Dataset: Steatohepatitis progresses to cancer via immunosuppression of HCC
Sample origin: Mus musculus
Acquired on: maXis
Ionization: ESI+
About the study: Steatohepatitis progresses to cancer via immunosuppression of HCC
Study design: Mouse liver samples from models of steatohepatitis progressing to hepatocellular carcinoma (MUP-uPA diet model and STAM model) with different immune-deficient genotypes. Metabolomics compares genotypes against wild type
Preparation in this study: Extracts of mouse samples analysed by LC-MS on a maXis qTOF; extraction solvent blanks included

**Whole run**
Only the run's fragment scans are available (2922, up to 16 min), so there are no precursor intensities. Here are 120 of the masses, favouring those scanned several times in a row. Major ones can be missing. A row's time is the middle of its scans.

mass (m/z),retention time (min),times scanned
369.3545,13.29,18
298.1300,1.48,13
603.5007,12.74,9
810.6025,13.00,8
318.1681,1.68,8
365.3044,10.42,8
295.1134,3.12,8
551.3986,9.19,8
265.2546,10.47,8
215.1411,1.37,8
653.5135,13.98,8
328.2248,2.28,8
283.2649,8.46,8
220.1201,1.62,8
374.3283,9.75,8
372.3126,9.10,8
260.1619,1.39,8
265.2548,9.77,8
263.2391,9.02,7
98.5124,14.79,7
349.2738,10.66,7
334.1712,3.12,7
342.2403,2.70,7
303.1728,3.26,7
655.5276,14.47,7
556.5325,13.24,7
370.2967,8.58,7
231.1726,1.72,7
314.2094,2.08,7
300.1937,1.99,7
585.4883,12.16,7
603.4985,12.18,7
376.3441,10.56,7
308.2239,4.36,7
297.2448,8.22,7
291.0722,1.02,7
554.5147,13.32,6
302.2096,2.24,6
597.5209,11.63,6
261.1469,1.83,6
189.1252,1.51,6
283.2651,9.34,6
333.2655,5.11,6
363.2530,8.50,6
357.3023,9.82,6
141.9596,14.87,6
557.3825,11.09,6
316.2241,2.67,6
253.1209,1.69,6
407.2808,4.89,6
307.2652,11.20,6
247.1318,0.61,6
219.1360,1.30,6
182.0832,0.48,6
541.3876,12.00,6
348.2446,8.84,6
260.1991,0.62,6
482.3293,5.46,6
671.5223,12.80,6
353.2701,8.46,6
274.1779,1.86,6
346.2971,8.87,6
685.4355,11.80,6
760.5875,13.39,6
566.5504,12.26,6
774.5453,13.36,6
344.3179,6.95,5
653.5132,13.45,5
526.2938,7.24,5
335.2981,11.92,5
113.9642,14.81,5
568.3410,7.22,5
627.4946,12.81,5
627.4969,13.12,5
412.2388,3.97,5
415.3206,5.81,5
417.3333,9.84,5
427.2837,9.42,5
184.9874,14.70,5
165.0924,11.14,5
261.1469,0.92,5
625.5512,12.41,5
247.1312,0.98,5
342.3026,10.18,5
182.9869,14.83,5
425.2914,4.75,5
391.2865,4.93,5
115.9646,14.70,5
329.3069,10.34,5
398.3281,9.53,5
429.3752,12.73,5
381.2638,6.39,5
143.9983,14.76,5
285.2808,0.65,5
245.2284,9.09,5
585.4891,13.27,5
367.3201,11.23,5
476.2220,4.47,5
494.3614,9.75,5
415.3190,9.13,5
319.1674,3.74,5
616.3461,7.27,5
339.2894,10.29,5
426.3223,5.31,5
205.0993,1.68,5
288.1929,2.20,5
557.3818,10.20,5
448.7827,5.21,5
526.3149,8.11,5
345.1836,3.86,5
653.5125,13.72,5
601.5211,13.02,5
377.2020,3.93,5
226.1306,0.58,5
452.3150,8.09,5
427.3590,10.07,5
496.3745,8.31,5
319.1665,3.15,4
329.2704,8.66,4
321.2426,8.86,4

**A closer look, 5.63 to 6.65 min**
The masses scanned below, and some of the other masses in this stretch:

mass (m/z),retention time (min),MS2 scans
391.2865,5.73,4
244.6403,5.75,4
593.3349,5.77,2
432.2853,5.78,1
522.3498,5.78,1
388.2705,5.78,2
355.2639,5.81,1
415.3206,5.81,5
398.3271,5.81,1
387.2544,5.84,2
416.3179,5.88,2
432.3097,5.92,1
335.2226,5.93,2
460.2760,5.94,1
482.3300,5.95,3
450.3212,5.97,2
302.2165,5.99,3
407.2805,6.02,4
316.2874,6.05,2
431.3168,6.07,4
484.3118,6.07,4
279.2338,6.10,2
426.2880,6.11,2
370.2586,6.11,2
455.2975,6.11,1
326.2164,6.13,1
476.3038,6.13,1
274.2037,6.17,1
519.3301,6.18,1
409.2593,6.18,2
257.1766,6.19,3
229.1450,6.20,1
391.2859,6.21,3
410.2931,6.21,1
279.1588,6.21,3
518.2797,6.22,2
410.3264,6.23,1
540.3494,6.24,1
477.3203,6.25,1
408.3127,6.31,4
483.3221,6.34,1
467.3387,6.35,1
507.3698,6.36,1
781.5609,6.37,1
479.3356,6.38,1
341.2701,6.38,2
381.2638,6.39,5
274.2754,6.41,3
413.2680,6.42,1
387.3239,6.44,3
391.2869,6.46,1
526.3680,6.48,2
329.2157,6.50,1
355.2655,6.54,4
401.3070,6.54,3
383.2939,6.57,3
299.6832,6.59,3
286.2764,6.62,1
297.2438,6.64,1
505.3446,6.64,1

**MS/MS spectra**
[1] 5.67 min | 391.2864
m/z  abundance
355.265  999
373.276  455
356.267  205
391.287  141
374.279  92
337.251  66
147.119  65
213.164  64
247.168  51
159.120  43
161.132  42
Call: Ion formula C24H39O4+; adduct and structure open. (p = 1.00).
Fragment ions:
  m/z 391.287 precursor
  m/z 373.276 C24H37O3+ loss of H2O
  m/z 355.265 C24H35O2+ loss of 2 H2O
  m/z 247.168 C16H23O2+
  m/z 213.164 C16H21+
  m/z 161.132 C12H17+
  m/z 147.119 C11H15+

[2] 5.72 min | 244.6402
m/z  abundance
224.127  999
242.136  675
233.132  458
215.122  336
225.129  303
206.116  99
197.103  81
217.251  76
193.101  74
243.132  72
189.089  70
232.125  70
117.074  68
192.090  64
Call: No confident match or formula.

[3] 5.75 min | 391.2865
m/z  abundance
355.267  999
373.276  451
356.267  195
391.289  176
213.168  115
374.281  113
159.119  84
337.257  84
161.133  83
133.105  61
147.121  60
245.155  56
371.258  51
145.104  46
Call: Ion formula C24H39O4+; adduct and structure open. (p = 1.00). Class: Steroids and steroid derivatives.
Fragment ions:
  m/z 391.289 precursor
  m/z 373.276 C24H37O3+ loss of H2O
  m/z 355.267 C24H35O2+ loss of 2 H2O
  m/z 245.155 C16H21O2+
  m/z 161.133 C12H17+

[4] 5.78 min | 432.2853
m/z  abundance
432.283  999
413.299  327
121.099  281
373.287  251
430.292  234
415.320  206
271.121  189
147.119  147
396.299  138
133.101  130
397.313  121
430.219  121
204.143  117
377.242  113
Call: No annotation.

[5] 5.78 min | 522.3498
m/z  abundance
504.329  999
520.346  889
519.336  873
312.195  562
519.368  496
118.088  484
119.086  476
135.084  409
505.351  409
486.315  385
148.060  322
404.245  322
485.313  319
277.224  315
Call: By mass alone: 119.086 C9H11+, 118.088 C5H12NO2+.

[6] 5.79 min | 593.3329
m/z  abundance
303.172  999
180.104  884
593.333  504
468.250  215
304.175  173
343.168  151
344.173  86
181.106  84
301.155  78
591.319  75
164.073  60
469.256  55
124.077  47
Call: Ion C33H45N4O6+, likely [M+H]+ of C33H44N4O6; structure open. (p = 0.99).
Chance of each structure for C33H44N4O6 [M+H]+:
  Urobilinogen, CCC1=C(C)C(Cc2[nH]c(Cc3[nH]c(CC4NC(=O)C(C)=C4CC)c(C)c3CCC(=O)O)c(CCC(=O)O)c2C)NC1=O 0.47
  CCC1=C(C)C(Cc2[nH]c(Cc3[nH]c(CC4NC(=O)C(CC)=C4C)c(C)c3CCC(=O)O)c(CCC(=O)O)c2C)NC1=O 0.14
  not listed 0.39
Fragment ions:
  m/z 593.333 precursor
  m/z 468.250 C26H34N3O5+
  m/z 343.168 C19H23N2O4+
  m/z 303.172 C17H23N2O3+
  m/z 301.155 C17H21N2O3+
  m/z 180.104 C10H14NO2+
  m/z 124.077 C7H10NO+

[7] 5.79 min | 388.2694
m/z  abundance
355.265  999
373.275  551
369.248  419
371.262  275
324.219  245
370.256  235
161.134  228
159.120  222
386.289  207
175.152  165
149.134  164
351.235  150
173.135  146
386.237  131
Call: By mass alone: 161.134 C12H17+, 149.134 C11H17+.

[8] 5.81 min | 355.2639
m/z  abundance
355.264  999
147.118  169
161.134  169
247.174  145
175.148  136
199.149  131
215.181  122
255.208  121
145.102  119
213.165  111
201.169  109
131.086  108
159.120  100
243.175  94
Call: Ion formula C24H35O2+; adduct and structure open. (p = 0.99).
Fragment ions:
  m/z 355.264 precursor
  m/z 243.175 C17H23O+
  m/z 215.181 C16H23+
  m/z 213.165 C16H21+
  m/z 199.149 C15H19+
  m/z 175.148 C13H19+
  m/z 161.134 C12H17+
  m/z 147.118 C11H15+
  m/z 145.102 C11H13+
  m/z 131.086 C10H11+

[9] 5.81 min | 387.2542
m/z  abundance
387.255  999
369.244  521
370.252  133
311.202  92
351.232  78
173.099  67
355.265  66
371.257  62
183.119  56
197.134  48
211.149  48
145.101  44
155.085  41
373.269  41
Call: Ion formula C24H35O4+; adduct and structure open. (p = 1.00).
Fragment ions:
  m/z 387.255 precursor
  m/z 369.244 C24H33O3+ loss of H2O
  m/z 351.232 C24H31O2+ loss of 2 H2O
  m/z 311.202 C21H27O2+ loss of C3H8O2
  m/z 211.149 C16H19+
  m/z 197.134 C15H17+
  m/z 183.119 C14H15+
  m/z 155.085 C12H11+
  m/z 145.101 C11H13+

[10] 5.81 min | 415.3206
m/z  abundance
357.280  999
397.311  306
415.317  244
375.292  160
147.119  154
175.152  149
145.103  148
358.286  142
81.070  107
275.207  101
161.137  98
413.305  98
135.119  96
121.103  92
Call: Ion formula C27H43O3+; adduct and structure open. (p = 1.00).
Fragment ions:
  m/z 397.311 C27H41O2+ loss of H2O
  m/z 375.292 C24H39O3+ loss of C3H4
  m/z 357.280 C24H37O2+ loss of C3H6O
  m/z 147.119 C11H15+
  m/z 145.103 C11H13+
  m/z 121.103 C9H13+
  m/z 81.070 C6H9+

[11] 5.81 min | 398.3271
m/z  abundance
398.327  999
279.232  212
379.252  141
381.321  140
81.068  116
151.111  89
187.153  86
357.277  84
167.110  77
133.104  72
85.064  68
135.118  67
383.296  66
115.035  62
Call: Ion formula probably C23H44NO4+.

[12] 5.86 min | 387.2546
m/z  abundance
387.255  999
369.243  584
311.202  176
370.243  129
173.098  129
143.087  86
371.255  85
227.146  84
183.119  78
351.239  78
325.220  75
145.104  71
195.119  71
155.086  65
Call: Ion formula C24H35O4+; adduct and structure open. (p = 1.00).
Chance of each structure:
  12alpha-hydroxy-3-oxochola-4,6-dien-24-oate, CC(CCC(=O)O)C1CCC2C3C=CC4=CC(=O)CCC4(C)C3CC(O)C12C as [M+H]+ 0.30
  7alpha,12alpha-dihydroxy-3-oxochol-4-en-24-oate, CC(CCC(=O)O)C1CCC2C3C(O)CC4=CC(=O)CCC4(C)C3CC(O)C12C as [M+H-H2O]+ 0.05
  not listed 0.65
Fragment ions:
  m/z 387.255 precursor
  m/z 369.243 C24H33O3+ loss of H2O
  m/z 325.220 C22H29O2+ loss of C2H6O2
  m/z 311.202 C21H27O2+ loss of C3H8O2
  m/z 195.119 C15H15+
  m/z 183.119 C14H15+
  m/z 173.098 C12H13O+
  m/z 155.086 C12H11+
  m/z 143.087 C11H11+

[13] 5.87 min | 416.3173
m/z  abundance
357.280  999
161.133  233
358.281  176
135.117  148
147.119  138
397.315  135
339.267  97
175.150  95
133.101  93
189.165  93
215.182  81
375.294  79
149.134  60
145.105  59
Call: Ion formula C26H42NO3+; adduct and structure open. (p = 0.94). Class: Steroids and steroid derivatives. This scan alone may not settle the call.
Fragment ions:
  m/z 375.294 C24H39O3+ loss of C2H3N
  m/z 357.280 C24H37O2+ loss of C2H5NO
  m/z 339.267 C24H35O+ loss of C2H7NO2
  m/z 215.182 C16H23+
  m/z 189.165 C14H21+
  m/z 175.150 C13H19+
  m/z 161.133 C12H17+
  m/z 149.134 C11H17+
  m/z 135.117 C10H15+
  m/z 133.101 C10H13+

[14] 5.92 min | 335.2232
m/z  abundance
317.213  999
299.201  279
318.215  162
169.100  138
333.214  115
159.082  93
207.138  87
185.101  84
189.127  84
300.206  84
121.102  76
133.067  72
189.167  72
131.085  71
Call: Ion formula C20H31O4+; adduct and structure open. (p = 1.00).
Fragment ions:
  m/z 317.213 C20H29O3+ loss of H2O
  m/z 299.201 C20H27O2+ loss of 2 H2O
  m/z 207.138 C13H19O2+
  m/z 189.127 C13H17O+
  m/z 159.082 C11H11O+
  m/z 133.067 C9H9O+
  m/z 131.085 C10H11+
  m/z 121.102 C9H13+

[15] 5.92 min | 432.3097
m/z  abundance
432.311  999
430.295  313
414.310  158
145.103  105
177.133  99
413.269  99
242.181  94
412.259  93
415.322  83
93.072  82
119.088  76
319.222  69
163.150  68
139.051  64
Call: Ion formula C26H42NO4+; adduct and structure open. This scan alone may not settle the call.

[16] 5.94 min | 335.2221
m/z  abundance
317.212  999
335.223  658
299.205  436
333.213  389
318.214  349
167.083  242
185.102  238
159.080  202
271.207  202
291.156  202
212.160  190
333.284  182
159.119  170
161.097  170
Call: Ion C20H31O4+, likely [M+H]+ of C20H30O4; structure open. Much of the strong signal is not assigned to this ion.

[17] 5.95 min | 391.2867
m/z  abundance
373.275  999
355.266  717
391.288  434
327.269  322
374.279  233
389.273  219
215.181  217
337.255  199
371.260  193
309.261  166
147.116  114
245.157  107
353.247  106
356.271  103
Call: Ion formula C24H39O4+; adduct and structure open. (p = 1.00).
Fragment ions:
  m/z 391.288 precursor
  m/z 373.275 C24H37O3+ loss of H2O
  m/z 355.266 C24H35O2+ loss of 2 H2O
  m/z 337.255 C24H33O+ loss of 3 H2O
  m/z 327.269 C23H35O+ loss of CH2O2 + H2O
  m/z 309.261 C23H33+
  m/z 215.181 C16H23+

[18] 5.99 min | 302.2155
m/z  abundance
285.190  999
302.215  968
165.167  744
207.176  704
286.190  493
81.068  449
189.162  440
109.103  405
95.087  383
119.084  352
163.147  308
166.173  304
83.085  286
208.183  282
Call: Ion formula C16H32NO2S+; adduct and structure open.

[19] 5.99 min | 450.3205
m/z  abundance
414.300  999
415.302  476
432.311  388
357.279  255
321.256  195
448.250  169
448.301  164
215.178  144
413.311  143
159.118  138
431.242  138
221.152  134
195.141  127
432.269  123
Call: Ion C26H44NO5+, likely [M+H]+ of C26H43NO5; structure open.

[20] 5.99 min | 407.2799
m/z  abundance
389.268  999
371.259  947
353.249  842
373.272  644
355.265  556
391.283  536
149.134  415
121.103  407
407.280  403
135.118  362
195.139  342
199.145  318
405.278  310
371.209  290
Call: Ion formula C24H39O5+; adduct and structure open.

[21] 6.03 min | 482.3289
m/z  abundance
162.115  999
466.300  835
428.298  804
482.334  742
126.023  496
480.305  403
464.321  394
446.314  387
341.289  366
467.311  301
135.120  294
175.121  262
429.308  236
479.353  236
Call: Ion formula probably C27H48NO4S+. (p = 0.85). Class: Steroids and steroid derivatives. This scan alone may not settle the call.
Fragment ions:
  m/z 482.334 precursor
  m/z 466.300 C26H44NO4S+ loss of CH4
  m/z 464.321 C27H46NO3S+ loss of H2O
  m/z 446.314 C27H44NO2S+ loss of 2 H2O
  m/z 341.289 C21H41OS+
  m/z 126.023 C2H8NO3S+

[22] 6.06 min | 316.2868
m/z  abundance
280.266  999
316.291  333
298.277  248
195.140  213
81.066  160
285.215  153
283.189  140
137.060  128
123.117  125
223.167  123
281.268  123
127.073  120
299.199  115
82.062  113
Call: Ion formula probably C18H38NO3+.

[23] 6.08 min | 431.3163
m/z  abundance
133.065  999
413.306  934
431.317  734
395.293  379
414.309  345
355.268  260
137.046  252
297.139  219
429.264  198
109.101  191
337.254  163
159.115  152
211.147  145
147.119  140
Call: Ion formula C27H43O4+; adduct and structure open. (p = 0.92).
Fragment ions:
  m/z 431.317 precursor
  m/z 413.306 C27H41O3+ loss of H2O
  m/z 395.293 C27H39O2+ loss of 2 H2O
  m/z 355.268 C24H35O2+ loss of C3H8O2
  m/z 337.254 C24H33O+
  m/z 147.119 C11H15+
  m/z 133.065 C9H9O+
  m/z 109.101 C8H13+

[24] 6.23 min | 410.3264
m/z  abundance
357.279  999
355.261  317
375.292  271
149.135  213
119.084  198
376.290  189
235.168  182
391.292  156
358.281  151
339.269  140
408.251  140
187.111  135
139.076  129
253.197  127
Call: Ion formula C24H44NO4+; adduct and structure open.

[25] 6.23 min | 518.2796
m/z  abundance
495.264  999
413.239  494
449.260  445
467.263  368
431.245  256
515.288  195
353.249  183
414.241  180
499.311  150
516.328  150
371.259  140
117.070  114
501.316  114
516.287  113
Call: By mass alone: 117.070 C9H9+.

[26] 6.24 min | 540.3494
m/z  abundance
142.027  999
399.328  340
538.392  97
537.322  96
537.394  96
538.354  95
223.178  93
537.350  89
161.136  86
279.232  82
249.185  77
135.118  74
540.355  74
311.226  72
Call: Losses from the precursor: C2H8NO4P to 399.328. By mass alone: 135.118 C10H15+.

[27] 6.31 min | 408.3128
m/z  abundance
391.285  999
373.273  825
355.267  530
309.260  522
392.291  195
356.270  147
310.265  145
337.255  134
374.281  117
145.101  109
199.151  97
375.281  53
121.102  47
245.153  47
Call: Formula C24H38O4, ion [M+NH4]+. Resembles 12-Ketolithocholic acid (CC(CCC(=O)O)C1CCC2C3CCC4CC(O)CCC4(C)C3CC(=O)C12C) but not peak for peak; possibly an isomer.
Fragment ions:
  m/z 391.285 C24H39O4+ loss of NH3
  m/z 373.273 C24H37O3+ loss of H2O + NH3
  m/z 355.267 C24H35O2+ loss of 2 H2O + NH3
  m/z 337.255 C24H33O+
  m/z 309.260 C23H33+

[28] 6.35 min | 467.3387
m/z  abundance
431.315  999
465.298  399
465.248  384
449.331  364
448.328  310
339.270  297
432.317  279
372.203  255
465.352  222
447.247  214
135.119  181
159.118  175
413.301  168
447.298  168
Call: Ion formula probably C27H47O6+.

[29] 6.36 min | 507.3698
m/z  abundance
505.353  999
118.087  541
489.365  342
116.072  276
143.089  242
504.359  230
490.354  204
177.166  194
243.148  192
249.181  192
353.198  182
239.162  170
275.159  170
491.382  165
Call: By mass alone: 118.087 C5H12NO2+, 116.072 C5H10NO2+.

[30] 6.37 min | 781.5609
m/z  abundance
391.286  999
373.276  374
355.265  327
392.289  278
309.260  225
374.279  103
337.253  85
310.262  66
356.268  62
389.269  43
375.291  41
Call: Appears at about the same time as scan 27, and together they fit one molecule, C24H38O4, as [M+NH4]+ there and [2M+H]+ here. So this ion is probably C48H77O8+.
Fragment ions:
  m/z 391.286 C24H39O4+
  m/z 389.269 C24H37O4+
  m/z 375.291 C24H39O3+
  m/z 373.276 C24H37O3+
  m/z 355.265 C24H35O2+
  m/z 337.253 C24H33O+
  m/z 309.260 C23H33+

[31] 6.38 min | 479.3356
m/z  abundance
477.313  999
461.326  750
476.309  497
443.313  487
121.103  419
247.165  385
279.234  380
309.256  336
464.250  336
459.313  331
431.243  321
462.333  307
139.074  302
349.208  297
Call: Losses from the precursor: H2O to 461.326, 2 H2O to 443.313. By mass alone: 121.103 C9H13+.

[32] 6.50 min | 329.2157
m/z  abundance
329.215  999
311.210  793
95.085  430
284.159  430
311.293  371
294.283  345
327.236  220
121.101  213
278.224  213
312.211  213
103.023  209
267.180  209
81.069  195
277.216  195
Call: Losses from the precursor: C2H7N to 284.159.

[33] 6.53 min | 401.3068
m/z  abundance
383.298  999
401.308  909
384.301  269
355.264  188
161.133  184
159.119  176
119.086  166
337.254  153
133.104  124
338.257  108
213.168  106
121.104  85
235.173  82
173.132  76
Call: Ion formula C26H41O3+; adduct and structure open. (p = 1.00). Class: Steroids and steroid derivatives.
Fragment ions:
  m/z 401.308 precursor
  m/z 383.298 C26H39O2+ loss of H2O
  m/z 355.264 C24H35O2+ loss of C2H6O
  m/z 337.254 C24H33O+
  m/z 173.132 C13H17+
  m/z 161.133 C12H17+
  m/z 159.119 C12H15+
  m/z 119.086 C9H11+

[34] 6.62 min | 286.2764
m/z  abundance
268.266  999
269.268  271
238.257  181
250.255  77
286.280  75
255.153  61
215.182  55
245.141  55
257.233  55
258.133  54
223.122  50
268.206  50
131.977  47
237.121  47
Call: Ion C17H36NO2+, likely [M+H]+ of C17H35NO2; structure open. (p = 0.92).
Fragment ions:
  m/z 268.266 C17H34NO+ loss of H2O
  m/z 250.255 C17H32N+ loss of 2 H2O

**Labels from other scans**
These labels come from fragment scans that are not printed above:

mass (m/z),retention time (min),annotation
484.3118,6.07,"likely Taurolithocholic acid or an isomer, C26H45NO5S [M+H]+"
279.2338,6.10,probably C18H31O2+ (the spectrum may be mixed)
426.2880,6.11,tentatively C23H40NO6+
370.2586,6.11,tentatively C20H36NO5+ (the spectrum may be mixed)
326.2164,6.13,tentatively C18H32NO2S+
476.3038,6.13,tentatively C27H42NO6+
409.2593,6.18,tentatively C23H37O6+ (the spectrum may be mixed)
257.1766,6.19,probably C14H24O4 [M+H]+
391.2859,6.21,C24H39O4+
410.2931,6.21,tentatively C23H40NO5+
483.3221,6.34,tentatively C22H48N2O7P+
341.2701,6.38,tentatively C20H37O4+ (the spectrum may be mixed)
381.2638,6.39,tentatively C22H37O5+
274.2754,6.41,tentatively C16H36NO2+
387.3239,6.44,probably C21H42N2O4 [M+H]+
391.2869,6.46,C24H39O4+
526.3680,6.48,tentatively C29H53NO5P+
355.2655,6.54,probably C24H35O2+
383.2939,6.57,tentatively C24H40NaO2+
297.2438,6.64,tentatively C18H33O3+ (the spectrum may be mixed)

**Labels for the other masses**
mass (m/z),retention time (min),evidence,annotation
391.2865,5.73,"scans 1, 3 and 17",C24H39O4+
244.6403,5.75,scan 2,unlabelled
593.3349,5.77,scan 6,probably C33H44N4O6 [M+H]+
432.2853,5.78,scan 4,unlabelled
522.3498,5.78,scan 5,unlabelled
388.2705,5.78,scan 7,unlabelled
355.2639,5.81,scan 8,C24H35O2+
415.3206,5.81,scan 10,C27H43O3+
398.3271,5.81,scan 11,tentatively C23H44NO4+
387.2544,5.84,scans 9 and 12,C24H35O4+
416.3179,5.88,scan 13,probably C26H42NO3+
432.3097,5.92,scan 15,probably C26H42NO4+
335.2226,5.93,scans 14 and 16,probably C20H30O4 [M+H]+ (the spectrum may be mixed)
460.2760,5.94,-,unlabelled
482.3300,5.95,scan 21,tentatively C27H48NO4S+
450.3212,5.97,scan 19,probably C26H43NO5 [M+H]+
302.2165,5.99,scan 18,probably C16H32NO2S+
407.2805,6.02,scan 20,probably C24H39O5+
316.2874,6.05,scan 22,tentatively C18H38NO3+
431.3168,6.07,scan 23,C27H43O4+
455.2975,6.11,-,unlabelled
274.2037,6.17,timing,probably [M+NH4]+ of the molecule that gives 257.1766 (C14H24O4)
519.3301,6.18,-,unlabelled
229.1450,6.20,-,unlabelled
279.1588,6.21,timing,probably [M+Na]+ of the molecule that gives 257.1766 (C14H24O4)
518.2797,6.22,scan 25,unlabelled
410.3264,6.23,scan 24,probably C24H44NO4+
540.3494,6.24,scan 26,unlabelled
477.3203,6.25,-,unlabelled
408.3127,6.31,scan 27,"tentatively 12-Ketolithocholic acid or an isomer, C24H38O4 [M+NH4]+"
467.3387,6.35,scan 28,tentatively C27H47O6+
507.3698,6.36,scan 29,unlabelled
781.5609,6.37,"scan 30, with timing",probably [2M+H]+ of the molecule that gives 408.3127 (tentatively 12-Ketolithocholic acid or an isomer)
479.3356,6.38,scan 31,unlabelled
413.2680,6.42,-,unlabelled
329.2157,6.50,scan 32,unlabelled
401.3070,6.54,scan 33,C26H41O3+
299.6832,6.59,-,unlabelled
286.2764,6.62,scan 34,probably C17H35NO2 [M+H]+
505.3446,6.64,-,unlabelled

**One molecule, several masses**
- At 6.19 min, 3 masses probably come from one molecule, C14H24O4: 257.1766 [M+H]+, 279.1588 [M+Na]+ and 274.2037 [M+NH4]+.
- At 6.31 min, 2 masses probably come from one molecule, tentatively 12-Ketolithocholic acid or an isomer (C24H38O4): 408.3127 [M+NH4]+ and 781.5609 [2M+H]+.